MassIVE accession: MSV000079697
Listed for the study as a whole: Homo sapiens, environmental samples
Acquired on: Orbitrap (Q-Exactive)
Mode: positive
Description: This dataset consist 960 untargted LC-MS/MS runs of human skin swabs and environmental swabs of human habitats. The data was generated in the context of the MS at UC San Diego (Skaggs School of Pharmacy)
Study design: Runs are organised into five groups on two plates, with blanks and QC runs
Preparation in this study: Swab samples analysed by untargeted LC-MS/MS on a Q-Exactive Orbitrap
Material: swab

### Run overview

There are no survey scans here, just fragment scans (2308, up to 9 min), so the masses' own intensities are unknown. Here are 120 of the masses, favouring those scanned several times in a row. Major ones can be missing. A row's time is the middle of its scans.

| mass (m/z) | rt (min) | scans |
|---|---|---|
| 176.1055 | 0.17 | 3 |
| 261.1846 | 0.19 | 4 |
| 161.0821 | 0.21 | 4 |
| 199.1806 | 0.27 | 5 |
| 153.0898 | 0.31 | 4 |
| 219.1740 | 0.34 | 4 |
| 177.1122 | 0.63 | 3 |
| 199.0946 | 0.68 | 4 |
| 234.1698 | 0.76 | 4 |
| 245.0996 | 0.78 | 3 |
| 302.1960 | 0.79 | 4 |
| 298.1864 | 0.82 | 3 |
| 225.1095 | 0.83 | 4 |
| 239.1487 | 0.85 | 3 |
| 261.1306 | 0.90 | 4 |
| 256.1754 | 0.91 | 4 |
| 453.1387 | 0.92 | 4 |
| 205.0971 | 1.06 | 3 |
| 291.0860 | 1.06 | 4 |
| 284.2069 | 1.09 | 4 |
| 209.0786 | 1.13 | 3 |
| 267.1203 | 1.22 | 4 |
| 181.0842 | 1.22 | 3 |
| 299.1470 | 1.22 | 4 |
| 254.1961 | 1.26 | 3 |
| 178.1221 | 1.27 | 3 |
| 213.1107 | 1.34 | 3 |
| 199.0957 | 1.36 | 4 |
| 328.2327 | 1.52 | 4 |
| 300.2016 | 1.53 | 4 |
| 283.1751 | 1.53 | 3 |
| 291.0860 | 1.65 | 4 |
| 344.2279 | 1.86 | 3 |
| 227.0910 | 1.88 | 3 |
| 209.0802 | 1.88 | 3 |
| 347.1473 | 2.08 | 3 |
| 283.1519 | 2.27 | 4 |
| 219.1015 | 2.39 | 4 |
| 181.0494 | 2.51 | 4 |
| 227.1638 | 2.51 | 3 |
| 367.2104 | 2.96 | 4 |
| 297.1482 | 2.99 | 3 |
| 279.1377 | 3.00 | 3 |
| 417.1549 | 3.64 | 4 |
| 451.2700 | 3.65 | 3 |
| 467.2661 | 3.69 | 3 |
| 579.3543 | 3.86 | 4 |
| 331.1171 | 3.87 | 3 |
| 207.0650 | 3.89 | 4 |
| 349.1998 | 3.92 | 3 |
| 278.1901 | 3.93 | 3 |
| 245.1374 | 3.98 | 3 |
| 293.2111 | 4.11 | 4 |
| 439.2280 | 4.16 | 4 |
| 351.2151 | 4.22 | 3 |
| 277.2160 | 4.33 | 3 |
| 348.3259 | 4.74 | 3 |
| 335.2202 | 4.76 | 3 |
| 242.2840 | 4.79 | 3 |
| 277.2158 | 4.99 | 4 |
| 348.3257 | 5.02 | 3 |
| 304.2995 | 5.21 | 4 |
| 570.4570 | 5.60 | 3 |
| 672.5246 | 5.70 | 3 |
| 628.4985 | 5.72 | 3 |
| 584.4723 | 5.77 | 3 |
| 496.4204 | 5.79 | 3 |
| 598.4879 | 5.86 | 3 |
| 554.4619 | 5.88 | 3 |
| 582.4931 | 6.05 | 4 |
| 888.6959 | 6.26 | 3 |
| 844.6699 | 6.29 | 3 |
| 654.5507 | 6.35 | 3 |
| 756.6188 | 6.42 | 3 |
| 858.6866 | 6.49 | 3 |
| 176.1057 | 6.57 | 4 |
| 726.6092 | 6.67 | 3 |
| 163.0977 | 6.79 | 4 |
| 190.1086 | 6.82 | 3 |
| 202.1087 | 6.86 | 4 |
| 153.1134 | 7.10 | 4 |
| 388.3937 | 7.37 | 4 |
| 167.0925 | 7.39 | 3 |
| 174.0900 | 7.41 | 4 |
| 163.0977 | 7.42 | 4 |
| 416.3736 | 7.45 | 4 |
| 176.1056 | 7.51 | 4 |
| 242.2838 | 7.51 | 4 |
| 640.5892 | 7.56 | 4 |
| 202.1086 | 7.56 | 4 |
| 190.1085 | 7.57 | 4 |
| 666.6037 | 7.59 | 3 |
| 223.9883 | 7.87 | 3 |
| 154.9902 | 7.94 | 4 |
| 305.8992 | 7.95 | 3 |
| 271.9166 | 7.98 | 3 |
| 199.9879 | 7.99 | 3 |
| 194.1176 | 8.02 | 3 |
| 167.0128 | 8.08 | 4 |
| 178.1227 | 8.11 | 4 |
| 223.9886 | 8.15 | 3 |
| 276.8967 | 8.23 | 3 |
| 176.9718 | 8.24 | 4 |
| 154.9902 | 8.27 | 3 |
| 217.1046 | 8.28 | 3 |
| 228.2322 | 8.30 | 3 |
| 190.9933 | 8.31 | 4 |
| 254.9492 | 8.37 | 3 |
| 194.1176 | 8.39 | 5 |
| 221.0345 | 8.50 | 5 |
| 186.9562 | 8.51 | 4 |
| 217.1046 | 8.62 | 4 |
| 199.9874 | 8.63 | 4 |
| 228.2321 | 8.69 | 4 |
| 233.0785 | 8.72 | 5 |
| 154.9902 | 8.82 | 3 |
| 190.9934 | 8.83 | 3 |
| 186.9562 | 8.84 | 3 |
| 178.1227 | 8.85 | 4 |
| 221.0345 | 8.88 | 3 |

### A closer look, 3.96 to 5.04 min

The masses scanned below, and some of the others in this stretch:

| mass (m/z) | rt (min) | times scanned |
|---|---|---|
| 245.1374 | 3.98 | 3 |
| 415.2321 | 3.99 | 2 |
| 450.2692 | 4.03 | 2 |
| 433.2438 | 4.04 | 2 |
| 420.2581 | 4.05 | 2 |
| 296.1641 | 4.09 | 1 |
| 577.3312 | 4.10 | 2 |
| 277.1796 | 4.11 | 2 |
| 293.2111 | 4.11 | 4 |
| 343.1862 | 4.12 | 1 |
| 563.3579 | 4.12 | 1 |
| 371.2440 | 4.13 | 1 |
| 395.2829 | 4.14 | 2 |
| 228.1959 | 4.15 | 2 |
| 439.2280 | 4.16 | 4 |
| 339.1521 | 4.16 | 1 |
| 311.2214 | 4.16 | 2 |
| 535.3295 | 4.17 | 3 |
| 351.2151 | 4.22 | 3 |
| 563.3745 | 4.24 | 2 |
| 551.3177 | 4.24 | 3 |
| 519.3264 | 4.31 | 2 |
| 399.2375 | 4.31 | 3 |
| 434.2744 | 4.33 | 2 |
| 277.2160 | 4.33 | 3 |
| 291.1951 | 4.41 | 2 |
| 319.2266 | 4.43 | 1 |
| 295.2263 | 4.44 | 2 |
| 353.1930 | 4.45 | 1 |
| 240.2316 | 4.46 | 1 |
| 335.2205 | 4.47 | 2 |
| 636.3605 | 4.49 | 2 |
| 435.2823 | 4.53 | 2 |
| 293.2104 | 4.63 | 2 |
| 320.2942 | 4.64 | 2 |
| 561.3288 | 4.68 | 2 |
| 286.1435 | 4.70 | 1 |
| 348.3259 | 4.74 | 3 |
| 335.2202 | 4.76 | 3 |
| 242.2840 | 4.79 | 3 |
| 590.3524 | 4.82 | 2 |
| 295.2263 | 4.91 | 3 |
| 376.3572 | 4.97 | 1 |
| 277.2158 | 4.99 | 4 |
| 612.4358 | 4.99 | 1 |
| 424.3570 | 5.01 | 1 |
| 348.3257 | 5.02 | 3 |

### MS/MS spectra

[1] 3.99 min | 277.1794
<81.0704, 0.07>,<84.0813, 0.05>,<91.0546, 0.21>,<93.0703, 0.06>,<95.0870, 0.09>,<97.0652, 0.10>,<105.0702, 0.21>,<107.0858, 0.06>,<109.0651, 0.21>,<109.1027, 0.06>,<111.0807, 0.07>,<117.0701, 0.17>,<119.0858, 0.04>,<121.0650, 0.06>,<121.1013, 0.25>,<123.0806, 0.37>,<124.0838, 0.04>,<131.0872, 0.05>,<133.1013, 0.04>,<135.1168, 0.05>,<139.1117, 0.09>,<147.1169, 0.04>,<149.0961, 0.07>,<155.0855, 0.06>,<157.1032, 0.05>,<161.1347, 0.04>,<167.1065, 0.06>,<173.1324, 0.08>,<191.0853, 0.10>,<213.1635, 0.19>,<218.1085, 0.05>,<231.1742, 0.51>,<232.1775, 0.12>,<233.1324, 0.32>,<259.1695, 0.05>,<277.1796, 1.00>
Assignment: Precursor loses H2O to 259.1695, CH2O2 to 231.1742, CH2O2 + H2O to 213.1635. By mass alone: 173.1324 C13H17+, 149.0961 C10H13O+, 147.1169 C11H15+, 135.1168 C10H15+, 123.0806 C8H11O+, 121.1013 C9H13+, 121.0650 C8H9O+, 119.0858 C9H11+, 117.0701 C9H9+, 111.0807 C7H11O+, 109.0651 C7H9O+, 107.0858 C8H11+, 105.0702 C8H9+, 97.0652 C6H9O+, 93.0703 C7H9+, 91.0546 C7H7+, 84.0813 C5H10N+, 81.0704 C6H9+.

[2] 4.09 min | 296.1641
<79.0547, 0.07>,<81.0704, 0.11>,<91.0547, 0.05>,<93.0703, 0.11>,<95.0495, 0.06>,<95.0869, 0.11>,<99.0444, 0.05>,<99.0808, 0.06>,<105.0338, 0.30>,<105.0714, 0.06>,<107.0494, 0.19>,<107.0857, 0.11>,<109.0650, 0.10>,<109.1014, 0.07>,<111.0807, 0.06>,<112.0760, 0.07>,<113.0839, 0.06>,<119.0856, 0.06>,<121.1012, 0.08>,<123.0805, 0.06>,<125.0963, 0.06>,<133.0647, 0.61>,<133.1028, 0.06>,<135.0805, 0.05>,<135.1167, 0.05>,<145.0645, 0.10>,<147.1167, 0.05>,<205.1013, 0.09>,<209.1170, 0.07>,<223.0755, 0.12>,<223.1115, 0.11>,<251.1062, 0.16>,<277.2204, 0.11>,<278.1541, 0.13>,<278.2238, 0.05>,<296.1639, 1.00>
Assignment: The ion is C19H22NO2+.
Peaks: 79.0547 C6H7+; 81.0704 C6H9+; 91.0547 C7H7+; 93.0703 C7H9+; 95.0495 C6H7O+; 99.0444 C5H7O2+; 99.0808 C6H11O+; 105.0338 C7H5O+; 107.0494 C7H7O+; 107.0857 C8H11+; 109.0650 C7H9O+; 109.1014 C8H13+; 111.0807 C7H11O+; 112.0760 C6H10NO+; 119.0856 C9H11+; 121.1012 C9H13+; 123.0805 C8H11O+; 125.0963 C8H13O+; 133.0647 C9H9O+; 135.0805 C9H11O+; 135.1167 C10H15+; 145.0645 C10H9O+; 147.1167 C11H15+; 205.1013 C16H13+ (loss of C3H9NO2); 223.0755 C15H11O2+ (loss of C4H11N); 223.1115 C16H15O+ (loss of C3H7NO); 251.1062 C17H15O2+ (loss of C2H7N); 278.1541 C19H20NO+ (loss of H2O); 296.1639 C19H22NO2+ precursor

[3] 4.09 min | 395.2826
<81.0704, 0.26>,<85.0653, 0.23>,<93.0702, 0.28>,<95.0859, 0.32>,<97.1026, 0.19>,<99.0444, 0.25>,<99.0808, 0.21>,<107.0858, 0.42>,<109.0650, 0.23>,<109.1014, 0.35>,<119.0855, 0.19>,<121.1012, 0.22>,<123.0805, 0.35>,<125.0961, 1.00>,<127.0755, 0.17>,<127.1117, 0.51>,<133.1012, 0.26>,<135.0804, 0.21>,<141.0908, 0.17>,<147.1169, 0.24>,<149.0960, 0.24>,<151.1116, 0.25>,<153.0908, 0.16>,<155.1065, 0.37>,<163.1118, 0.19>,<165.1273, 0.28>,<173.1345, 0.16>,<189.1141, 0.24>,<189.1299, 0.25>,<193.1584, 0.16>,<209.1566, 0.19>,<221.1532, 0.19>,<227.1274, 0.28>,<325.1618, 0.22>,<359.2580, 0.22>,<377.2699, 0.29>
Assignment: Formula candidates: C20H43O5S+ 0.53. Top candidate: [M+H]+ of C20H42O5S. If C20H43O5S+: fragment formulas: 193.1584 C13H21O+, 165.1273 C11H17O+, 163.1118 C11H15O+, 155.1065 C9H15O2+, 153.0908 C9H13O2+, 151.1116 C10H15O+, 149.0960 C10H13O+, 147.1169 C11H15+, 141.0908 C8H13O2+, 135.0804 C9H11O+, 127.1117 C8H15O+, 127.0755 C7H11O2+, 125.0961 C8H13O+, 123.0805 C8H11O+, 121.1012 C9H13+, 119.0855 C9H11+, 109.1014 C8H13+, 109.0650 C7H9O+, 107.0858 C8H11+, 99.0808 C6H11O+, 99.0444 C5H7O2+, 95.0859 C7H11+, 93.0702 C7H9+, 85.0653 C5H9O+, 81.0704 C6H9+.

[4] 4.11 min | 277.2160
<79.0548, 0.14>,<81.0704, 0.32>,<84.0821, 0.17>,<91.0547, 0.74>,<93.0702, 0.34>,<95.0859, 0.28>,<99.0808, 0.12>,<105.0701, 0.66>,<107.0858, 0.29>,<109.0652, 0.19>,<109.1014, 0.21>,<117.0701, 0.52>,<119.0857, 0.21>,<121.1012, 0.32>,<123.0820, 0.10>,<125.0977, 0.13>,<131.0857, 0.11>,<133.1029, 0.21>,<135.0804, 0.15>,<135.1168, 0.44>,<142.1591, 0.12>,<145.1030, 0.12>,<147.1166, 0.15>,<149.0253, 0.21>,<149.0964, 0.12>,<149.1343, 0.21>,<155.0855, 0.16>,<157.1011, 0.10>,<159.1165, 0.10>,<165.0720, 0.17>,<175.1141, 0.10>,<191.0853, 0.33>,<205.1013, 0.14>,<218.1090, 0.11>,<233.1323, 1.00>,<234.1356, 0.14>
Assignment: By mass alone: 159.1165 C12H15+, 149.0964 C10H13O+, 147.1166 C11H15+, 142.1591 C9H20N+, 135.1168 C10H15+, 135.0804 C9H11O+, 131.0857 C10H11+, 121.1012 C9H13+, 119.0857 C9H11+, 117.0701 C9H9+, 109.1014 C8H13+, 109.0652 C7H9O+, 107.0858 C8H11+, 105.0701 C8H9+, 99.0808 C6H11O+, 95.0859 C7H11+, 93.0702 C7H9+, 91.0547 C7H7+, 81.0704 C6H9+, 79.0548 C6H7+.

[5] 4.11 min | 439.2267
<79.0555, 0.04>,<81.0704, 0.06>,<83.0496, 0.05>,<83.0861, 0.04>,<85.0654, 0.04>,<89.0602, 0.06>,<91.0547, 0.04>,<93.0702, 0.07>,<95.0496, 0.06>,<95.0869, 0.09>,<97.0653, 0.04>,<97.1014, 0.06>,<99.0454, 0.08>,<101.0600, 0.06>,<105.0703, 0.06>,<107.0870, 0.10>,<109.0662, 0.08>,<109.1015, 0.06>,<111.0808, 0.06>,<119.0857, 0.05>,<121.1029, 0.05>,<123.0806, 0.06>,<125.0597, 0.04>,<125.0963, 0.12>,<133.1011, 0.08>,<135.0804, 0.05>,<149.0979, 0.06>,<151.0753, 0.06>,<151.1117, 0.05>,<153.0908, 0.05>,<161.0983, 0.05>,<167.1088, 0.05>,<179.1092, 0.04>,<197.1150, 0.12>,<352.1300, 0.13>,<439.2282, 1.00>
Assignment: By mass alone: 151.1117 C10H15O+, 125.0963 C8H13O+, 125.0597 C7H9O2+, 123.0806 C8H11O+, 119.0857 C9H11+, 111.0808 C7H11O+, 109.1015 C8H13+, 105.0703 C8H9+, 101.0600 C5H9O2+, 97.1014 C7H13+, 97.0653 C6H9O+, 95.0496 C6H7O+, 93.0702 C7H9+, 91.0547 C7H7+, 89.0602 C4H9O2+, 85.0654 C5H9O+, 83.0861 C6H11+, 83.0496 C5H7O+, 81.0704 C6H9+.

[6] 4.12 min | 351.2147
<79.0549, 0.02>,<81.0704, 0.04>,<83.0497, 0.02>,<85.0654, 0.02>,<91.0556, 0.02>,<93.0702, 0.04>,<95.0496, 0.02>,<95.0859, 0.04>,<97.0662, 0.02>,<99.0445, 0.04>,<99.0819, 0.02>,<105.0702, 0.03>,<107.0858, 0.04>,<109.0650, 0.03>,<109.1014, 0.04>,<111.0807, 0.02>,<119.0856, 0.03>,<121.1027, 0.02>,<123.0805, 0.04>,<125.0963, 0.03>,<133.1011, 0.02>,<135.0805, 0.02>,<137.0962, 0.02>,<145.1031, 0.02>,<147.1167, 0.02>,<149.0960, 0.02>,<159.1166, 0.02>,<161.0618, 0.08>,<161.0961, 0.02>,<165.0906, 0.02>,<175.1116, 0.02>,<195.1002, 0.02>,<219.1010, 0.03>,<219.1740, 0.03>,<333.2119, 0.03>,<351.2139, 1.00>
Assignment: Precursor loses C5H8O4 to 219.1740. By mass alone: 159.1166 C12H15+, 147.1167 C11H15+, 137.0962 C9H13O+, 135.0805 C9H11O+, 125.0963 C8H13O+, 123.0805 C8H11O+, 119.0856 C9H11+, 111.0807 C7H11O+, 109.1014 C8H13+, 109.0650 C7H9O+, 107.0858 C8H11+, 105.0702 C8H9+, 99.0445 C5H7O2+, 95.0859 C7H11+, 95.0496 C6H7O+, 93.0702 C7H9+, 85.0654 C5H9O+, 83.0497 C5H7O+, 81.0704 C6H9+, 79.0549 C6H7+.

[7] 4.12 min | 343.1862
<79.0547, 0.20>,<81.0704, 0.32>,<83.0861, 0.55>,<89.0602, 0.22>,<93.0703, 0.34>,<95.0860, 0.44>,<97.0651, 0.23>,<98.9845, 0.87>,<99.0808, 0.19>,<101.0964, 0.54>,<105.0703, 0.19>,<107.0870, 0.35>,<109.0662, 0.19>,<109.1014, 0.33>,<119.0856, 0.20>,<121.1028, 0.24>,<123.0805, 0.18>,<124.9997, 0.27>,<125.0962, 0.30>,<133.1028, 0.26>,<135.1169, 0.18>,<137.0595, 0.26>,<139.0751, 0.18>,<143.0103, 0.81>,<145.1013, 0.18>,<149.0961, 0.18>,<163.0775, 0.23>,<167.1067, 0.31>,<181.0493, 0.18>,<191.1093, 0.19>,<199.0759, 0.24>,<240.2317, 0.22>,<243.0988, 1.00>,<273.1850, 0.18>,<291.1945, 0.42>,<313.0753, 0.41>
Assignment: C14H32O7P+; most likely C14H31O7P as [M+H]+. No structure assigned. Another ion of the same compound would help confirm this.
Peaks: 79.0547 C6H7+; 81.0704 C6H9+; 83.0861 C6H11+; 89.0602 C4H9O2+; 93.0703 C7H9+; 95.0860 C7H11+; 97.0651 C6H9O+; 98.9845 H4O4P+; 99.0808 C6H11O+; 101.0964 C6H13O+; 105.0703 C8H9+; 109.1014 C8H13+; 119.0856 C9H11+; 123.0805 C8H11O+; 124.9997 C2H6O4P+; 125.0962 C8H13O+; 135.1169 C10H15+; 137.0595 C8H9O2+; 139.0751 C8H11O2+; 143.0103 C2H8O5P+; 145.1013 C11H13+; 149.0961 C10H13O+; 167.1067 C10H15O2+; 243.0988 C8H20O6P+

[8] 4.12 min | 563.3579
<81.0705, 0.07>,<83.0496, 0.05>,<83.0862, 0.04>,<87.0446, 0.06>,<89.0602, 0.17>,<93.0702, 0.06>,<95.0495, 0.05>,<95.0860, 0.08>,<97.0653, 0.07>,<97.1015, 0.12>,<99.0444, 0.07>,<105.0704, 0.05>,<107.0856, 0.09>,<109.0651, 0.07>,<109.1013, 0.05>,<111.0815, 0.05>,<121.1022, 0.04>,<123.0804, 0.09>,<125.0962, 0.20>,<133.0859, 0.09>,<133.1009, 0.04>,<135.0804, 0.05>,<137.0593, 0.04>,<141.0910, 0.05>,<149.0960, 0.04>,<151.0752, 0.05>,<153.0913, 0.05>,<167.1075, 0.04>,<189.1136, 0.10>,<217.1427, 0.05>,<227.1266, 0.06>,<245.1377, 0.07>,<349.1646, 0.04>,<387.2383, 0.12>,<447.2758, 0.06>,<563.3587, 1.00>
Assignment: Tentative composition C30H52NaO8+. Another ion of the same compound would help confirm this.
Peaks: 81.0705 C6H9+; 83.0496 C5H7O+; 83.0862 C6H11+; 87.0446 C4H7O2+; 93.0702 C7H9+; 95.0495 C6H7O+; 95.0860 C7H11+; 97.0653 C6H9O+; 97.1015 C7H13+; 99.0444 C5H7O2+; 105.0704 C8H9+; 107.0856 C8H11+; 109.0651 C7H9O+; 109.1013 C8H13+; 111.0815 C7H11O+; 121.1022 C9H13+; 123.0804 C8H11O+; 125.0962 C8H13O+; 135.0804 C9H11O+; 137.0593 C8H9O2+; 141.0910 C8H13O2+; 149.0960 C10H13O+; 151.0752 C9H11O2+; 153.0913 C9H13O2+; 167.1075 C10H15O2+; 217.1427 C11H21O4+; 227.1266 C10H20NaO4+; 245.1377 C12H21O5+; 387.2383 C20H35O7+; 563.3587 C30H52NaO8+ precursor

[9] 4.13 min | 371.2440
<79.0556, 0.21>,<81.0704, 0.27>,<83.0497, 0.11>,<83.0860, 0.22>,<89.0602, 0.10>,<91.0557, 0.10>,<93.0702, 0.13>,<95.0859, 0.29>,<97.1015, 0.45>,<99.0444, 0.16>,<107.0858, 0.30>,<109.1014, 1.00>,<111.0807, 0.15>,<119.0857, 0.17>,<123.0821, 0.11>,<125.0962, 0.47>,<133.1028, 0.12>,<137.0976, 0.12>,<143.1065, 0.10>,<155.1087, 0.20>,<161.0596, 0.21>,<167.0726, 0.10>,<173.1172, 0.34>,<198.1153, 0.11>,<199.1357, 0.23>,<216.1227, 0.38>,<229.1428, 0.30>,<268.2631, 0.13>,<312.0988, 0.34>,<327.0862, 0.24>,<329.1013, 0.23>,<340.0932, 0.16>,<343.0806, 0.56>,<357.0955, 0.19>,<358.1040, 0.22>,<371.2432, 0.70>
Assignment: Tentative composition C20H35O6+. A better scan would help confirm this.
Peaks: 81.0704 C6H9+; 83.0497 C5H7O+; 83.0860 C6H11+; 89.0602 C4H9O2+; 93.0702 C7H9+; 95.0859 C7H11+; 97.1015 C7H13+; 99.0444 C5H7O2+; 107.0858 C8H11+; 109.1014 C8H13+; 111.0807 C7H11O+; 119.0857 C9H11+; 125.0962 C8H13O+; 143.1065 C8H15O2+; 161.0596 C10H9O2+; 173.1172 C9H17O3+; 229.1428 C12H21O4+; 371.2432 C20H35O6+ precursor

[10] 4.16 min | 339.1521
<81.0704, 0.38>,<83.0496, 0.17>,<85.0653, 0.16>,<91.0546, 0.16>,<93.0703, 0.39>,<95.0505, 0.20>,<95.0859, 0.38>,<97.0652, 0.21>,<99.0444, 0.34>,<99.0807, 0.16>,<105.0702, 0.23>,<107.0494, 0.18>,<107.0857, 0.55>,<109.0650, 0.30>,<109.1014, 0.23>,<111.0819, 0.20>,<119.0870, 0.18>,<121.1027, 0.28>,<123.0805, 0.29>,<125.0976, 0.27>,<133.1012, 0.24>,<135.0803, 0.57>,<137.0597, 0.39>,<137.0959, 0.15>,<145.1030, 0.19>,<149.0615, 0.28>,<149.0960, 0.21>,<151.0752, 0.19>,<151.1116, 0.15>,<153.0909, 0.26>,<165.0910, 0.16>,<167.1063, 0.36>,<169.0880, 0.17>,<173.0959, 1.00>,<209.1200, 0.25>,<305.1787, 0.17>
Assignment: By mass alone: 123.0805 C8H11O+, 109.1014 C8H13+, 109.0650 C7H9O+, 107.0857 C8H11+, 107.0494 C7H7O+, 105.0702 C8H9+, 99.0807 C6H11O+, 99.0444 C5H7O2+, 97.0652 C6H9O+, 95.0859 C7H11+, 93.0703 C7H9+, 91.0546 C7H7+, 85.0653 C5H9O+, 83.0496 C5H7O+, 81.0704 C6H9+.

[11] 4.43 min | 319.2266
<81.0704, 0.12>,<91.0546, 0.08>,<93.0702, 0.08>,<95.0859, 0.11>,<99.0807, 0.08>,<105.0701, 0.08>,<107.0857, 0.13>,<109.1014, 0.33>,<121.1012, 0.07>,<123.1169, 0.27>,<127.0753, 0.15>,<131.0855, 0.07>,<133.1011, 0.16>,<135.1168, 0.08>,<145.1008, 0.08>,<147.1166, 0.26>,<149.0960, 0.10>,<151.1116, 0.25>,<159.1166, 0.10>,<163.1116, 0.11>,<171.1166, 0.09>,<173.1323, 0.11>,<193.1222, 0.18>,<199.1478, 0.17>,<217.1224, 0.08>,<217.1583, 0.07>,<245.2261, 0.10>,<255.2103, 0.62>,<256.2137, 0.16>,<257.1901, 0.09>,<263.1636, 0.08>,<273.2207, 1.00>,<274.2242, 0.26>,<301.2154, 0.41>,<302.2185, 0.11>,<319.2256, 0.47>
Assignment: The ion is C20H31O3+. Likely class: Prenol lipids.
Peaks: 81.0704 C6H9+; 91.0546 C7H7+; 93.0702 C7H9+; 95.0859 C7H11+; 99.0807 C6H11O+; 105.0701 C8H9+; 107.0857 C8H11+; 109.1014 C8H13+; 121.1012 C9H13+; 123.1169 C9H15+; 127.0753 C7H11O2+; 131.0855 C10H11+; 135.1168 C10H15+; 145.1008 C11H13+; 147.1166 C11H15+; 149.0960 C10H13O+; 151.1116 C10H15O+; 159.1166 C12H15+; 163.1116 C11H15O+; 171.1166 C13H15+; 173.1323 C13H17+; 193.1222 C12H17O2+; 199.1478 C15H19+; 217.1224 C14H17O2+; 217.1583 C15H21O+; 245.2261 C18H29+ (loss of C2H2O3); 255.2103 C19H27+ (loss of CH2O2 + H2O); 257.1901 C18H25O+ (loss of C2H6O2); 263.1636 C16H23O3+ (loss of C4H8); 273.2207 C19H29O+ (loss of CH2O2); 301.2154 C20H29O2+ (loss of H2O); 319.2256 C20H31O3+ precursor

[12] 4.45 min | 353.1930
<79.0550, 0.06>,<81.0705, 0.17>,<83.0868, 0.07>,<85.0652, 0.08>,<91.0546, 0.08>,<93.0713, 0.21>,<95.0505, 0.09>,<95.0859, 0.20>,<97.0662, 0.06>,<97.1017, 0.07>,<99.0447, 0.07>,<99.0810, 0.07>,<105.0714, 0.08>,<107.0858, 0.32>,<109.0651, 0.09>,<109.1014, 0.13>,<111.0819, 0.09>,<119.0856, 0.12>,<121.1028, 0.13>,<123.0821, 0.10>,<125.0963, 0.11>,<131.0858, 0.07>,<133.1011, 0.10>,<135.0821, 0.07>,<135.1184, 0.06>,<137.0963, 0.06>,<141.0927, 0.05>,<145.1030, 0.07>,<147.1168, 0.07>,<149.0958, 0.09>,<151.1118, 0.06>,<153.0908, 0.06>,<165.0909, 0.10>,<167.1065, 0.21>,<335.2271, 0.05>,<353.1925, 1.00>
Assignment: C17H30NaO6+; most likely C17H30O6 as [M+Na]+. No structure assigned. Another ion of the same compound would help confirm this.
Peaks: 79.0550 C6H7+; 81.0705 C6H9+; 85.0652 C5H9O+; 91.0546 C7H7+; 95.0859 C7H11+; 97.1017 C7H13+; 99.0447 C5H7O2+; 99.0810 C6H11O+; 107.0858 C8H11+; 109.0651 C7H9O+; 109.1014 C8H13+; 119.0856 C9H11+; 125.0963 C8H13O+; 131.0858 C10H11+; 137.0963 C9H13O+; 147.1168 C11H15+; 149.0958 C10H13O+; 151.1118 C10H15O+; 153.0908 C9H13O2+; 165.0909 C10H13O2+; 167.1065 C10H15O2+; 353.1925 C17H30NaO6+ precursor

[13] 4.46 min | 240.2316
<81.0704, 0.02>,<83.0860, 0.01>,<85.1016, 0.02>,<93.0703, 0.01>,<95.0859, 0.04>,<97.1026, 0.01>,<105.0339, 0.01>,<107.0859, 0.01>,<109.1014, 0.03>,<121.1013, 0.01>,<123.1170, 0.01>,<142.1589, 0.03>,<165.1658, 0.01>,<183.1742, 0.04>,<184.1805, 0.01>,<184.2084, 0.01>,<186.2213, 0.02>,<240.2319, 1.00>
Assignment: The ion is C15H30NO+.
Peaks: 81.0704 C6H9+; 83.0860 C6H11+; 85.1016 C6H13+; 93.0703 C7H9+; 95.0859 C7H11+; 107.0859 C8H11+; 109.1014 C8H13+; 121.1013 C9H13+; 123.1170 C9H15+; 142.1589 C9H20N+ (loss of C6H10O); 183.1742 C12H23O+ (loss of C3H7N); 186.2213 C12H28N+ (loss of C3H2O); 240.2319 C15H30NO+ precursor

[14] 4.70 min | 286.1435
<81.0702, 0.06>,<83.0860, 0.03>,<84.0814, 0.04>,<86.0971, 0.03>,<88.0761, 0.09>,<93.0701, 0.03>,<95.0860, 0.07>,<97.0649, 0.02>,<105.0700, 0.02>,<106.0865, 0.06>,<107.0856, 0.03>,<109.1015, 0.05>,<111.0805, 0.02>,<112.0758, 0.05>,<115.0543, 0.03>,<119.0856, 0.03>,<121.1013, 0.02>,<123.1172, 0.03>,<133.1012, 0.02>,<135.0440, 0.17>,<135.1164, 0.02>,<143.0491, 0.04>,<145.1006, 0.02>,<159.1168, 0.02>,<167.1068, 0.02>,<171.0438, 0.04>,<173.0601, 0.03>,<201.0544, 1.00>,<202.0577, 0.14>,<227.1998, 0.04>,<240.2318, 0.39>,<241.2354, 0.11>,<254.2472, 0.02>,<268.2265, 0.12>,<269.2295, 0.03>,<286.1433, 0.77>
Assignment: The ion is C17H20NO3+. Likely class: Benzodioxoles.
Peaks: 81.0702 C6H9+; 88.0761 C4H10NO+; 95.0860 C7H11+; 106.0865 C4H12NO2+; 109.1015 C8H13+; 112.0758 C6H10NO+; 135.0440 C8H7O2+; 143.0491 C10H7O+; 171.0438 C11H7O2+; 201.0544 C12H9O3+ (loss of C5H11N); 286.1433 C17H20NO3+ precursor

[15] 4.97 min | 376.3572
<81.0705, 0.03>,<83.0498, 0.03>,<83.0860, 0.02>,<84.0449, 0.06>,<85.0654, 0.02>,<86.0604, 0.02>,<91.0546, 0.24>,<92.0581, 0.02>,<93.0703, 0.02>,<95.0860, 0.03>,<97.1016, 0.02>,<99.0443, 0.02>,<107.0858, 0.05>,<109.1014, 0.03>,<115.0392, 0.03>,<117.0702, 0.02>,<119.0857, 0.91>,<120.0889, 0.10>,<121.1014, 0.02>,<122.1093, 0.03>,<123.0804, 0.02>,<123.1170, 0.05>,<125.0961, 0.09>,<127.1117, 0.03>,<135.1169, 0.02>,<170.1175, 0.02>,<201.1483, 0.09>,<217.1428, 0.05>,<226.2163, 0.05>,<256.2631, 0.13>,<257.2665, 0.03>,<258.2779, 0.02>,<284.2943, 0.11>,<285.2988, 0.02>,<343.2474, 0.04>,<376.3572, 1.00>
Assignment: The ion is C25H46NO+.
Peaks: 84.0449 C4H6NO+; 91.0546 C7H7+; 107.0858 C8H11+; 119.0857 C9H11+; 123.1170 C9H15+; 125.0961 C8H13O+; 226.2163 C14H28NO+; 256.2631 C16H34NO+; 284.2943 C18H38NO+ (loss of C7H8); 376.3572 C25H46NO+ precursor

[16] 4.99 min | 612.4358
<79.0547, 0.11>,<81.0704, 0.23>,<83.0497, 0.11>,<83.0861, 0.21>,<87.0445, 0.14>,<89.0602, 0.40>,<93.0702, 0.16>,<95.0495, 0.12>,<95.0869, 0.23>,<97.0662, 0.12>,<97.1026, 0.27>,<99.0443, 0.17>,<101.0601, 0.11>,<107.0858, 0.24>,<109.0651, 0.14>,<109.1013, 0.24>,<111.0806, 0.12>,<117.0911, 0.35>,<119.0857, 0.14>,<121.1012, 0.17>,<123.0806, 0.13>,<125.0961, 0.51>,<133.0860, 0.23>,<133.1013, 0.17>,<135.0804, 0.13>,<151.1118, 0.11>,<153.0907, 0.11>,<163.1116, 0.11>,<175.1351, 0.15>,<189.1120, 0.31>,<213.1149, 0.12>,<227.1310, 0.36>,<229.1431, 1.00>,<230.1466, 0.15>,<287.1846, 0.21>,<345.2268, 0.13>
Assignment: By mass alone: 151.1118 C10H15O+, 135.0804 C9H11O+, 125.0961 C8H13O+, 123.0806 C8H11O+, 121.1012 C9H13+, 119.0857 C9H11+, 117.0911 C6H13O2+, 111.0806 C7H11O+, 109.1013 C8H13+, 109.0651 C7H9O+, 107.0858 C8H11+, 101.0601 C5H9O2+, 99.0443 C5H7O2+, 95.0495 C6H7O+, 93.0702 C7H9+, 89.0602 C4H9O2+, 87.0445 C4H7O2+, 83.0861 C6H11+, 83.0497 C5H7O+, 81.0704 C6H9+, 79.0547 C6H7+.

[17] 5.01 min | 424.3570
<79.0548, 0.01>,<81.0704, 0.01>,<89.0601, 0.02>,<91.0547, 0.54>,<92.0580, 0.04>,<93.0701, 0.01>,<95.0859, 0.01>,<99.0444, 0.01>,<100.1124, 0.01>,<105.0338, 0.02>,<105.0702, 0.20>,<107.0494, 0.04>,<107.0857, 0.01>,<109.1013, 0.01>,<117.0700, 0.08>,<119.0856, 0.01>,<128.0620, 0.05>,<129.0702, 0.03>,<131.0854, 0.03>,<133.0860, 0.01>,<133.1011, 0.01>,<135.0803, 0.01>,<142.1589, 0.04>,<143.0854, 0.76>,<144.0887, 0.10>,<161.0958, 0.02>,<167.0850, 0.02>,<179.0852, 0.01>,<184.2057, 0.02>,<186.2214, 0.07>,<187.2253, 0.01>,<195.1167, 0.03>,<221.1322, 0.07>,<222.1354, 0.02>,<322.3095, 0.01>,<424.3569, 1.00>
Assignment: Formula candidates: C29H46NO+ 0.86. Top candidate: [M+H]+ of C29H45NO. If C29H46NO+: peaks explained: 221.1322 C17H17+, 186.2214 C12H28N+, 143.0854 C11H11+, 142.1589 C9H20N+, 129.0702 C10H9+, 117.0700 C9H9+, 107.0494 C7H7O+, 105.0702 C8H9+, 91.0547 C7H7+.

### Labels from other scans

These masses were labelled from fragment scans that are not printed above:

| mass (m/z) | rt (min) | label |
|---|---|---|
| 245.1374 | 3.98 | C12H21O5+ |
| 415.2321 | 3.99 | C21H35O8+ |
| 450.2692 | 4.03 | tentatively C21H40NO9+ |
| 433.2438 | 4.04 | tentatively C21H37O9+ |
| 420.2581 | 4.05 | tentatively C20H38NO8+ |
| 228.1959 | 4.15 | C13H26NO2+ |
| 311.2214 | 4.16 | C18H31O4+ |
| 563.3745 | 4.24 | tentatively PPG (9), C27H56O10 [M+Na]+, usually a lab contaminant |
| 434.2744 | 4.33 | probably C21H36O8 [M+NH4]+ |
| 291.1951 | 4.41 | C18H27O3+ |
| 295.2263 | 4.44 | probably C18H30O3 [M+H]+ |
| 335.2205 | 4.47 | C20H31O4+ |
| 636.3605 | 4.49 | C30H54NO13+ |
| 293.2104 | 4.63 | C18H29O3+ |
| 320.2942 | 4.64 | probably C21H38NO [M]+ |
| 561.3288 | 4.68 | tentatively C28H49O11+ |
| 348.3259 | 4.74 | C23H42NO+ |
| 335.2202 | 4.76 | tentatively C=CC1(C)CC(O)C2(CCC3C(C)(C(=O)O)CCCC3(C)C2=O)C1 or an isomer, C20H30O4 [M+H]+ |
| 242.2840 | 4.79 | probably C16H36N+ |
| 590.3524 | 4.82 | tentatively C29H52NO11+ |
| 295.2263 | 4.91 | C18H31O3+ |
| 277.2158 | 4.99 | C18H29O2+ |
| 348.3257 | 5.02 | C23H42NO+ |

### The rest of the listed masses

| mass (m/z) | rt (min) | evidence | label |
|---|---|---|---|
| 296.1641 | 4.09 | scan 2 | C19H22NO2+ |
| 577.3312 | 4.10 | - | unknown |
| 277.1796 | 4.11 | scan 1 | unknown |
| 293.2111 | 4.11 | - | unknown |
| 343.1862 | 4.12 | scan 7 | probably C14H31O7P [M+H]+ |
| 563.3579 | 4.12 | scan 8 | tentatively C30H52NaO8+ |
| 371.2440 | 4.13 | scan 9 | tentatively C20H35O6+ |
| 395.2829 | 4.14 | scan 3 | unknown |
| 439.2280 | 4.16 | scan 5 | unknown |
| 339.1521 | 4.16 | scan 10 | unknown |
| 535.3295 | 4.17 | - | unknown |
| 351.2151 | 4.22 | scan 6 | unknown |
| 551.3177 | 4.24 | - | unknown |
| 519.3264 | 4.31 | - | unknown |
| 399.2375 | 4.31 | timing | probably [M+H-H2O]+ of the molecule that gives 434.2744 (C21H36O8) |
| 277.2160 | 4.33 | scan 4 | unknown |
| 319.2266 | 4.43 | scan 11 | C20H31O3+ |
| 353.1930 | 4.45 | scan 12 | probably C17H30O6 [M+Na]+ |
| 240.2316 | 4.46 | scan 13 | C15H30NO+ |
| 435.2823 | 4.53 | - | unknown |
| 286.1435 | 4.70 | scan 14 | C17H20NO3+ |
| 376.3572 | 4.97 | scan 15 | C25H46NO+ |
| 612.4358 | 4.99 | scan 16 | unknown |
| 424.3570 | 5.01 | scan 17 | unknown |

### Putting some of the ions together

- At 4.33 min, 2 masses probably come from one molecule, C21H36O8: 434.2744 [M+NH4]+ and 399.2375 [M+H-H2O]+.